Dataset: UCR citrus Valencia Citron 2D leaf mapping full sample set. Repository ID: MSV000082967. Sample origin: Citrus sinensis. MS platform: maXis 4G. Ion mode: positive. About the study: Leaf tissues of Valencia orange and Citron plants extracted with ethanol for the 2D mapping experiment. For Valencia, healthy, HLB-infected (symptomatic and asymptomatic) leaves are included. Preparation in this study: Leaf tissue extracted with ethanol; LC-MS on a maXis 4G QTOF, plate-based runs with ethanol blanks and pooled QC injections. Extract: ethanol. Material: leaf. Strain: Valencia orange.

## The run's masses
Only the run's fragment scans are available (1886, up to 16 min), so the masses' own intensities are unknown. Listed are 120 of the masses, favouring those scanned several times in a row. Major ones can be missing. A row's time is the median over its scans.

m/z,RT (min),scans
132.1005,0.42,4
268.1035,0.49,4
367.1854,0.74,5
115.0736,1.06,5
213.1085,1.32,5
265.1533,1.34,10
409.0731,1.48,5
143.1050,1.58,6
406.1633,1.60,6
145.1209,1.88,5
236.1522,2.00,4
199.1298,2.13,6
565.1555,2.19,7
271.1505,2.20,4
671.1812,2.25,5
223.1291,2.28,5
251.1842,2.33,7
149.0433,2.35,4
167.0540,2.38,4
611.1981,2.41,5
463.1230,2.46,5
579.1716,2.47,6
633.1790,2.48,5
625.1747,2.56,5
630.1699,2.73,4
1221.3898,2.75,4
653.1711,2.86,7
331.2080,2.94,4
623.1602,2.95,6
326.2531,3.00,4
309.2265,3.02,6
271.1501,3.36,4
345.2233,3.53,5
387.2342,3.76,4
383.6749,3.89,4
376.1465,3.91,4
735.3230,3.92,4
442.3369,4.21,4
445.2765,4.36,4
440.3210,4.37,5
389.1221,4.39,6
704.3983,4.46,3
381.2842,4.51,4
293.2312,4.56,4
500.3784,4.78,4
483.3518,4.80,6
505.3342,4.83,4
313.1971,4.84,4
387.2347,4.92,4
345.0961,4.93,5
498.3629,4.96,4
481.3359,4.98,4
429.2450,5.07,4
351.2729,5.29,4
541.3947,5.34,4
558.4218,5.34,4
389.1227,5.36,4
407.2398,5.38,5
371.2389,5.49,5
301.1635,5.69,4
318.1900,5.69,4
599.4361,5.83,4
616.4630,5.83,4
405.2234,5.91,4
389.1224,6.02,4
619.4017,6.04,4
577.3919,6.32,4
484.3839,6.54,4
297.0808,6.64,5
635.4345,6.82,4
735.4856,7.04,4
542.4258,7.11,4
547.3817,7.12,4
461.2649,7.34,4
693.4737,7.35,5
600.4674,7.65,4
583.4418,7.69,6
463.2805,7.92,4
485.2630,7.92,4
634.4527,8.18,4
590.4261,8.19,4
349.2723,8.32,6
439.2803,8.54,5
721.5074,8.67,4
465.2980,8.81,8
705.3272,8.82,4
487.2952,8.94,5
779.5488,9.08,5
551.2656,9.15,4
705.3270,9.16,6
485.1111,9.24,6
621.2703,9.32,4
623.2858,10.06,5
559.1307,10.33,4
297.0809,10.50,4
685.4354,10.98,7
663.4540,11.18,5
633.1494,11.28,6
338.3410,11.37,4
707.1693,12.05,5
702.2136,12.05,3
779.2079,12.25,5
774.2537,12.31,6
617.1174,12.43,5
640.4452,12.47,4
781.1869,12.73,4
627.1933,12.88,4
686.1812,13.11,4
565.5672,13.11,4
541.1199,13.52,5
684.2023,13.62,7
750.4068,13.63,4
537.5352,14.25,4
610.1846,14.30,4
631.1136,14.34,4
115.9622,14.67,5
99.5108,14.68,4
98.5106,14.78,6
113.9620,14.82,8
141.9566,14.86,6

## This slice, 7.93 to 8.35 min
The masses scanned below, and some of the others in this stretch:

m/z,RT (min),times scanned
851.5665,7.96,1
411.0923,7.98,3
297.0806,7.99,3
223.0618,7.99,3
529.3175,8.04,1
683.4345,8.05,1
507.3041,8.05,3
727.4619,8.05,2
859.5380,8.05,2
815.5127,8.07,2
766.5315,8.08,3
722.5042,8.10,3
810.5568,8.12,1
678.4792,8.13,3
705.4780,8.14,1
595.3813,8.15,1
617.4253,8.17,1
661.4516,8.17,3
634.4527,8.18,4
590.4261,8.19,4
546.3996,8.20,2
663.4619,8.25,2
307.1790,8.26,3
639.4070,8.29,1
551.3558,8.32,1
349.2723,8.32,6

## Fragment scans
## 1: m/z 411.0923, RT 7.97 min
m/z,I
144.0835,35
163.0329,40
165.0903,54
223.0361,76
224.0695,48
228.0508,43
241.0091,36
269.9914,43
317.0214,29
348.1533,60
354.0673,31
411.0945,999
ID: Tentative composition C22H16N2NaO5+. A better scan would help confirm this. Confidence 0.65.
Fragment ions:
- 224.0695 C14H10NO2+
- 241.0091 C11H6NaO5+
- 411.0945 precursor

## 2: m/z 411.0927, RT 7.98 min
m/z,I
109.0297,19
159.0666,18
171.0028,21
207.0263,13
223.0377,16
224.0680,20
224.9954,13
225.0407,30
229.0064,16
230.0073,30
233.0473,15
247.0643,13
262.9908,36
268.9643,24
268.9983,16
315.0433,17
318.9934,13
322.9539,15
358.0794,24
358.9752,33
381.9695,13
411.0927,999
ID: Tentative composition C22H16N2NaO5+. A better scan would help confirm this.

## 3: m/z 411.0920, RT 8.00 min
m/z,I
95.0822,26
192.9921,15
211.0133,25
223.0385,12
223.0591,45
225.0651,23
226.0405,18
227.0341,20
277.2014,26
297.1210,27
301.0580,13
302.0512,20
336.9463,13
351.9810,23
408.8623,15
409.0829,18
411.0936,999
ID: Tentative composition C22H16N2NaO5+. A better scan would help confirm this.

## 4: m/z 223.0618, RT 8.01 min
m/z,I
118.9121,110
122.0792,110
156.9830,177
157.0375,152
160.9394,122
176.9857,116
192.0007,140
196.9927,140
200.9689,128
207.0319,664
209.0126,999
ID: Likely siloxane background ion. A better scan would help confirm this. Confidence 0.92.

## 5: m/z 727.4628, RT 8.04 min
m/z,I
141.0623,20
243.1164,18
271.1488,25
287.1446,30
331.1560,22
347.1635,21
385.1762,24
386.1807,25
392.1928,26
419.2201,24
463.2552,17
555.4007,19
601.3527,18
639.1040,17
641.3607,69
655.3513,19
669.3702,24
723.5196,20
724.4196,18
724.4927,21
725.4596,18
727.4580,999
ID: Composition C39H67O12+; not identified further. A better scan would help confirm this.

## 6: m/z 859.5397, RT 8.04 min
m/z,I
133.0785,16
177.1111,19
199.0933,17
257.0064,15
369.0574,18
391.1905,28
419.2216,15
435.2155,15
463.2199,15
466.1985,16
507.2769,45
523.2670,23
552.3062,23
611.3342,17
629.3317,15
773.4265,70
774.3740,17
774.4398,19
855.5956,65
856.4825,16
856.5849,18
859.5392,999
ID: Unknown.

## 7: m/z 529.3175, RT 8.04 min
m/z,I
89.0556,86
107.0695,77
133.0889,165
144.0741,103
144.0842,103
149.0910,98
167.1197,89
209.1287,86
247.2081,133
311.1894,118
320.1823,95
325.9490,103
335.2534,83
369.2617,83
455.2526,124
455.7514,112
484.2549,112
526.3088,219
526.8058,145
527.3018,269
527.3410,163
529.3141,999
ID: Low-mass fragments fit 149.0910 C5H13N2O3+, 107.0695 C4H11O3+.

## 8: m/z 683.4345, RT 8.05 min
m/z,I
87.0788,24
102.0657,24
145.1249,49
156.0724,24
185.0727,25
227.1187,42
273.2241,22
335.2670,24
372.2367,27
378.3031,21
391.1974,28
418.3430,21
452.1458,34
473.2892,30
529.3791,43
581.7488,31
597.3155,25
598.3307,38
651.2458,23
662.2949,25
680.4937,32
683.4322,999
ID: Tentative composition C35H64NaO11+. This ion alone may not settle the call.

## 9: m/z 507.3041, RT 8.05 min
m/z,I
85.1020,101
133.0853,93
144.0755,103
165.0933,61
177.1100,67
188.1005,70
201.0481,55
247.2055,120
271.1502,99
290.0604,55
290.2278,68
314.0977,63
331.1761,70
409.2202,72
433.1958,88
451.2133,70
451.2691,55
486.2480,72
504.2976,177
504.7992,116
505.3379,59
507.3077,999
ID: Low-mass fragments fit 144.0755 C5H10N3O2+, 85.1020 C6H13+.

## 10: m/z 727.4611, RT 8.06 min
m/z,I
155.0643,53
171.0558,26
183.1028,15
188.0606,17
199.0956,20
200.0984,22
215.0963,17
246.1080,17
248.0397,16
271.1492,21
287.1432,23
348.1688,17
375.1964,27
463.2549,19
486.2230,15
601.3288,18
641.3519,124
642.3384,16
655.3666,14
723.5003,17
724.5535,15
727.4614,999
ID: Composition C39H67O12+; not identified further. Confidence 0.92.
Fragment ions:
- 199.0956 C10H15O4+
- 271.1492 C21H19+
- 287.1432 C21H19O+
- 375.1964 C25H27O3+
- 463.2549 C22H39O10+
- 641.3519 C33H53O12+ (loss of C6H14)
- 655.3666 C34H55O12+ (loss of C5H12)
- 727.4614 precursor

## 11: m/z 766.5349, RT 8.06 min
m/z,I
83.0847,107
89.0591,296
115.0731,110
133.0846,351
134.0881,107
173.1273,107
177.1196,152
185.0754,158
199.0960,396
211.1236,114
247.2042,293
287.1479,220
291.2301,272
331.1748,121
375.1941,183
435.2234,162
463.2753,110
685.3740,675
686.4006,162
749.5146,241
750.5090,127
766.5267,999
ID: Tentative composition C39H76NO13+. A better scan would help confirm this.

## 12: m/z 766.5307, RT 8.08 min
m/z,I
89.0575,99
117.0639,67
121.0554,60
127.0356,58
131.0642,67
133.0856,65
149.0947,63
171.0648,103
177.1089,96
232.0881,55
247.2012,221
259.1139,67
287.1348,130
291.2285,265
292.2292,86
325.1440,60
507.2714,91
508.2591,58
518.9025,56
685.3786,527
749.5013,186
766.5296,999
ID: Tentative composition C39H76NO13+. A better scan would help confirm this.

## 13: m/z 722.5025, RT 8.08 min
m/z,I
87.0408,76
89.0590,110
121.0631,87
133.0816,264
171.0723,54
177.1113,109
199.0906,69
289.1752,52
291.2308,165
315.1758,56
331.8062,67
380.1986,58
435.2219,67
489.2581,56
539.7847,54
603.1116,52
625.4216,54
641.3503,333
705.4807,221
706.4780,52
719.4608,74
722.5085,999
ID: Composition C37H72NO12+; not identified further. A better scan would help confirm this.

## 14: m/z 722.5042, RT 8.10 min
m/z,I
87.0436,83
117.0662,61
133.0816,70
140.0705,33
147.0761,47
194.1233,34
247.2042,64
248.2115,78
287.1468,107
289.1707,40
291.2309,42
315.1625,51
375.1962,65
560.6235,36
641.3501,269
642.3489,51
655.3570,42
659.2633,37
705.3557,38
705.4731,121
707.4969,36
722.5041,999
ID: Composition C37H72NO12+; not identified further. A better scan would help confirm this.

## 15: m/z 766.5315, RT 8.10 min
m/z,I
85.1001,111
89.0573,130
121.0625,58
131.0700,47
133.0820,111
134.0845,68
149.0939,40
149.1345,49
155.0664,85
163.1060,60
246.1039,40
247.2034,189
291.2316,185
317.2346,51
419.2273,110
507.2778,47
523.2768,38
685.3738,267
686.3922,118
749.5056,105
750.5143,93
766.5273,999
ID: Tentative composition C39H76NO13+. Confidence 0.77.
Possible structures for C39H72O13 [M+NH4]+ (probability):
- CCCCCCCCCc1ccc(OCCOCCOCCOCCOCCOCCOCCOCCOCCOCCOCCOCCO)cc1 (0.15)
- CCCCCCC(C)(C)c1ccc(OCCOCCOCCOCCOCCOCCOCCOCCOCCOCCOCCOCCO)cc1 (0.04)
- none of these (0.81)
Fragment ions:
- 85.1001 C6H13+
- 131.0700 C6H11O3+
- 247.2034 C17H27O+
- 291.2316 C19H31O2+
- 419.2273 C20H35O9+
- 507.2778 C24H43O11+
- 523.2768 C24H43O12+
- 749.5056 C39H73O13+ (loss of NH3)
- 766.5273 precursor

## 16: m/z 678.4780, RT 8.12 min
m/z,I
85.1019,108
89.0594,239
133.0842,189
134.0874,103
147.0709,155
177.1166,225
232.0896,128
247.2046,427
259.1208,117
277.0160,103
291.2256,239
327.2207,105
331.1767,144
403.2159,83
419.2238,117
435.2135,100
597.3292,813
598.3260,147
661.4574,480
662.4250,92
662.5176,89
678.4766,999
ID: Ion C35H68NO11+, likely [M+NH4]+ of C35H64O11; structure open.

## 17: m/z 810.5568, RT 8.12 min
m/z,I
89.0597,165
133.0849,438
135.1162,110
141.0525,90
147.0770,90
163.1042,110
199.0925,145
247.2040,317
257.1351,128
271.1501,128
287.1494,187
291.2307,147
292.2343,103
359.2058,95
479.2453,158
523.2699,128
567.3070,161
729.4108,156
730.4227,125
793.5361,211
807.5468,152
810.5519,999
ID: Tentative composition C41H80NO14+. Confidence 0.58.
Fragment ions:
- 89.0597 C4H9O2+
- 133.0849 C6H13O3+
- 135.1162 C10H15+
- 247.2040 C17H27O+
- 287.1494 C14H23O6+
- 291.2307 C19H31O2+
- 359.2058 C18H31O7+
- 479.2453 C22H39O11+
- 523.2699 C24H43O12+
- 810.5519 precursor

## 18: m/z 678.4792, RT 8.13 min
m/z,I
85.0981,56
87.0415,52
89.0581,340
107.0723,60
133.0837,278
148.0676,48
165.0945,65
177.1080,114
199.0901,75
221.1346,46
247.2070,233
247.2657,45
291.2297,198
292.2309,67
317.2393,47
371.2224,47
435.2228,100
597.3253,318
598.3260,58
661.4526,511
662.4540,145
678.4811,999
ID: Ion C35H68NO11+, likely [M+NH4]+ of C35H64O11; structure open. Confidence 0.93.
Possible structures for C35H64O11 [M+NH4]+ (probability):
- CCCCCCCCCc1ccc(OCCOCCOCCOCCOCCOCCOCCOCCOCCOCCO)cc1 (0.35)
- CCCCCCCCCc1ccccc1OCCOCCOCCOCCOCCOCCOCCOCCOCCOCCO (0.10)
- none of these (0.55)
Fragment ions:
- 89.0581 C4H9O2+
- 247.2070 C17H27O+
- 291.2297 C19H31O2+
- 371.2224 C23H31O4+
- 435.2228 C20H35O10+
- 661.4526 C35H65O11+ (loss of NH3)
- 678.4811 precursor

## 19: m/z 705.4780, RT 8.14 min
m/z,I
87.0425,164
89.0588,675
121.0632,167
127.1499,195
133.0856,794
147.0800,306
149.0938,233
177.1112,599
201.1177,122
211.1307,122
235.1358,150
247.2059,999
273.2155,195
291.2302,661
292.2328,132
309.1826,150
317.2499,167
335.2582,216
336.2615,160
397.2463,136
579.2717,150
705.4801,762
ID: Tentative composition C37H69O12+. Confidence 0.67.
Possible structures for C37H68O12 [M+H]+ (probability):
- CCCCCCCCCc1ccc(OCCOCCOCCOCCOCCOCCOCCOCCOCCOCCOCCO)cc1 (0.33)
- CCCCCCC(C)(C)c1ccc(OCCOCCOCCOCCOCCOCCOCCOCCOCCOCCOCCO)cc1 (0.10)
- none of these (0.57)
Fragment ions:
- 87.0425 C4H7O2+
- 89.0588 C4H9O2+
- 121.0632 C8H9O+
- 133.0856 C6H13O3+
- 147.0800 C10H11O+
- 177.1112 C8H17O4+
- 211.1307 C12H19O3+
- 247.2059 C17H27O+
- 291.2302 C19H31O2+
- 309.1826 C21H25O2+
- 335.2582 C21H35O3+
- 705.4801 precursor

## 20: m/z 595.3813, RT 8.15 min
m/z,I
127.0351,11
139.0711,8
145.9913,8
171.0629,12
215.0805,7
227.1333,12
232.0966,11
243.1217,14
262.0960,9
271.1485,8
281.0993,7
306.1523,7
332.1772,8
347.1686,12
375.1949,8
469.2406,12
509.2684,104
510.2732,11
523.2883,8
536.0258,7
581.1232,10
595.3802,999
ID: [M+Na]+ of C31H56O9; best candidate, uncertain: CCCCCCCCCc1ccc(OCCOCCOCCOCCOCCOCCOCCOCCO)cc1. This ion alone may not settle the call. Confidence 0.58.
Fragment ions:
- 127.0351 C4H8NaO3+
- 171.0629 C6H12NaO4+
- 243.1217 C12H19O5+
- 375.1949 C16H32NaO8+
- 469.2406 C22H38NaO9+
- 509.2684 C25H42NaO9+ (loss of C6H14)
- 523.2883 C26H44NaO9+ (loss of C5H12)
- 595.3802 precursor

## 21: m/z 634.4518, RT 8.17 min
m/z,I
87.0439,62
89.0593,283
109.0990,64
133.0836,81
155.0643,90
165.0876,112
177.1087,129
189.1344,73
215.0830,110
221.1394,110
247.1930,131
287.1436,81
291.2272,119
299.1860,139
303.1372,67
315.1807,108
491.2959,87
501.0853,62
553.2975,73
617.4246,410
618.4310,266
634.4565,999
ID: Tentative composition C33H64NO10+. Confidence 0.89.
Fragment ions:
- 87.0439 C4H7O2+
- 89.0593 C4H9O2+
- 221.1394 C10H21O5+
- 287.1436 C21H19O+
- 299.1860 C16H27O5+
- 303.1372 C21H19O2+
- 315.1807 C16H27O6+
- 617.4246 C33H61O10+ (loss of NH3)
- 634.4565 precursor

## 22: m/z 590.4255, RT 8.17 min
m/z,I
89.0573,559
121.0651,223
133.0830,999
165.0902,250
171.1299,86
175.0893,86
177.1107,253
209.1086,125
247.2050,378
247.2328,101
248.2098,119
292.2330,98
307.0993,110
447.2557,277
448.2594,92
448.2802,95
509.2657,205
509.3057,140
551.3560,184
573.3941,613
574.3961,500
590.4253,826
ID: Comes out with scan 20, and the two masses fit one molecule, C31H56O9, as [M+Na]+ there and [M+NH4]+ here. So this ion is probably C31H60NO9+.
Fragment ions:
- 121.0651 C8H9O+
- 165.0902 C10H13O2+
- 247.2050 C17H27O+
- 307.0993 C12H19O9+
- 447.2557 C22H39O9+
- 573.3941 C31H57O9+ (loss of NH3)
- 574.3961 C30H56NO9+ (loss of CH4)
- 590.4253 precursor

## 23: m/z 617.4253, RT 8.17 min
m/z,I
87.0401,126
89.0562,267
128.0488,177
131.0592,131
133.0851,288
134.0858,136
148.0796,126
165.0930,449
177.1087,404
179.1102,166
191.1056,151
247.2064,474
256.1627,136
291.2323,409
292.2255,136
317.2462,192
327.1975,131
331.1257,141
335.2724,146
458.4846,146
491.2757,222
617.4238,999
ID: [M+H]+ of C33H60O10; best candidate, uncertain: Nonoxynol-9, CCCCCCCCCc1ccc(OCCOCCOCCOCCOCCOCCOCCOCCOCCO)cc1. Much of the strong signal is not assigned to this ion.

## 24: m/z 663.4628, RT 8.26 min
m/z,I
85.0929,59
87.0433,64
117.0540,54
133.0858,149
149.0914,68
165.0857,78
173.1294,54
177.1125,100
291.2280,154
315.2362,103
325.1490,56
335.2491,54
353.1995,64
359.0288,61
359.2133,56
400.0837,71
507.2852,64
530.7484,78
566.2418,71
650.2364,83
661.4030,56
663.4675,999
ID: Low-mass fragments fit 117.0540 C5H9O3+, 87.0433 C4H7O2+.

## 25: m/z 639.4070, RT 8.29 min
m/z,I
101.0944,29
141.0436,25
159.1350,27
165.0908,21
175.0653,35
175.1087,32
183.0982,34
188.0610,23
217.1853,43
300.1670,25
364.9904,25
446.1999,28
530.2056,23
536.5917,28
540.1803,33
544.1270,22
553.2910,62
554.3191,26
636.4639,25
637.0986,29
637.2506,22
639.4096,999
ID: Tentative composition C33H60NaO10+. A better scan would help confirm this.

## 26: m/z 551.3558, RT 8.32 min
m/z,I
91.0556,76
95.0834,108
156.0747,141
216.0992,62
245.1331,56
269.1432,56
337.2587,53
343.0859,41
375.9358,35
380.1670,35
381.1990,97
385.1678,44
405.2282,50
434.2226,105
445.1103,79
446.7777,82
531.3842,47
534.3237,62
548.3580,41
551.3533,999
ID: Tentative composition C29H52NaO8+. This ion alone may not settle the call.

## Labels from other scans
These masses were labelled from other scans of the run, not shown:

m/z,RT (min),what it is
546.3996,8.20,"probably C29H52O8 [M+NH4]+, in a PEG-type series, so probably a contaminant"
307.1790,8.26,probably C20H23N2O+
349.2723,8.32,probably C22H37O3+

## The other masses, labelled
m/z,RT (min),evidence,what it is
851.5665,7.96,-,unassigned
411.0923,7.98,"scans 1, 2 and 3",tentatively C22H16N2NaO5+
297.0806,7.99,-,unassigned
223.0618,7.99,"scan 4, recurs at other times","probably a siloxane background ion (perhaps background, or a peak's tail)"
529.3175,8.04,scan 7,unassigned
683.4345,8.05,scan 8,"tentatively C35H64NaO11+, in a PEG-type series, so probably a contaminant"
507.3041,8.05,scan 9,unassigned
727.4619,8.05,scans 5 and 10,"probably C39H67O12+, in a PEG-type series, so probably a contaminant"
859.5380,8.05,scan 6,unassigned
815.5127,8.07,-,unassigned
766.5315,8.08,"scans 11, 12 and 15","tentatively C39H76NO13+, in a PEG-type series, so probably a contaminant"
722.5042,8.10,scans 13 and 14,"probably C37H72NO12+, in a PEG-type series, so probably a contaminant"
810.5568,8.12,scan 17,"tentatively C41H80NO14+, in a PEG-type series, so probably a contaminant"
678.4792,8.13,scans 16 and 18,"probably C35H64O11 [M+NH4]+, in a PEG-type series, so probably a contaminant"
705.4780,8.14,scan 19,tentatively C37H69O12+
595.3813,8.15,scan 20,"tentatively CCCCCCCCCc1ccc(OCCOCCOCCOCCOCCOCCOCCOCCO)cc1, C31H56O9 [M+Na]+, usually a lab contaminant"
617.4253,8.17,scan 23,"tentatively Nonoxynol-9, C33H60O10 [M+H]+ (the spectrum may be mixed), usually a lab contaminant"
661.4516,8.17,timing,"probably [M+H]+ of the molecule that gives 678.4792 (C35H64O11), in a PEG-type series, so probably a contaminant"
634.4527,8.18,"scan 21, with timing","probably [M+NH4]+ of the molecule that gives 617.4253 (tentatively Nonoxynol-9), usually a lab contaminant"
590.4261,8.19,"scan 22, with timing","probably [M+NH4]+ of the molecule that gives 595.3813 (tentatively CCCCCCCCCc1ccc(OCCOCCOCCOCCOCCOCCOCCOCCO)cc1), usually a lab contaminant"
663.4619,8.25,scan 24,unassigned
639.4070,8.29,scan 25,"tentatively C33H60NaO10+, in a PEG-type series, so probably a contaminant"
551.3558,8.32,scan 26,"tentatively C29H52NaO8+, in a PEG-type series, so probably a contaminant"

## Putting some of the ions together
- At 8.13 min, 2 masses probably come from one molecule, C35H64O11, in a PEG-type series, so probably a contaminant: 678.4792 [M+NH4]+ and 661.4516 [M+H]+.
- At 8.15 min, 2 masses probably come from one molecule, tentatively CCCCCCCCCc1ccc(OCCOCCOCCOCCOCCOCCOCCOCCO)cc1 (C31H56O9), usually a lab contaminant: 595.3813 [M+Na]+ and 590.4261 [M+NH4]+.
- At 8.17 min, 2 masses probably come from one molecule, tentatively Nonoxynol-9 (C33H60O10), usually a lab contaminant: 617.4253 [M+H]+ and 634.4527 [M+NH4]+.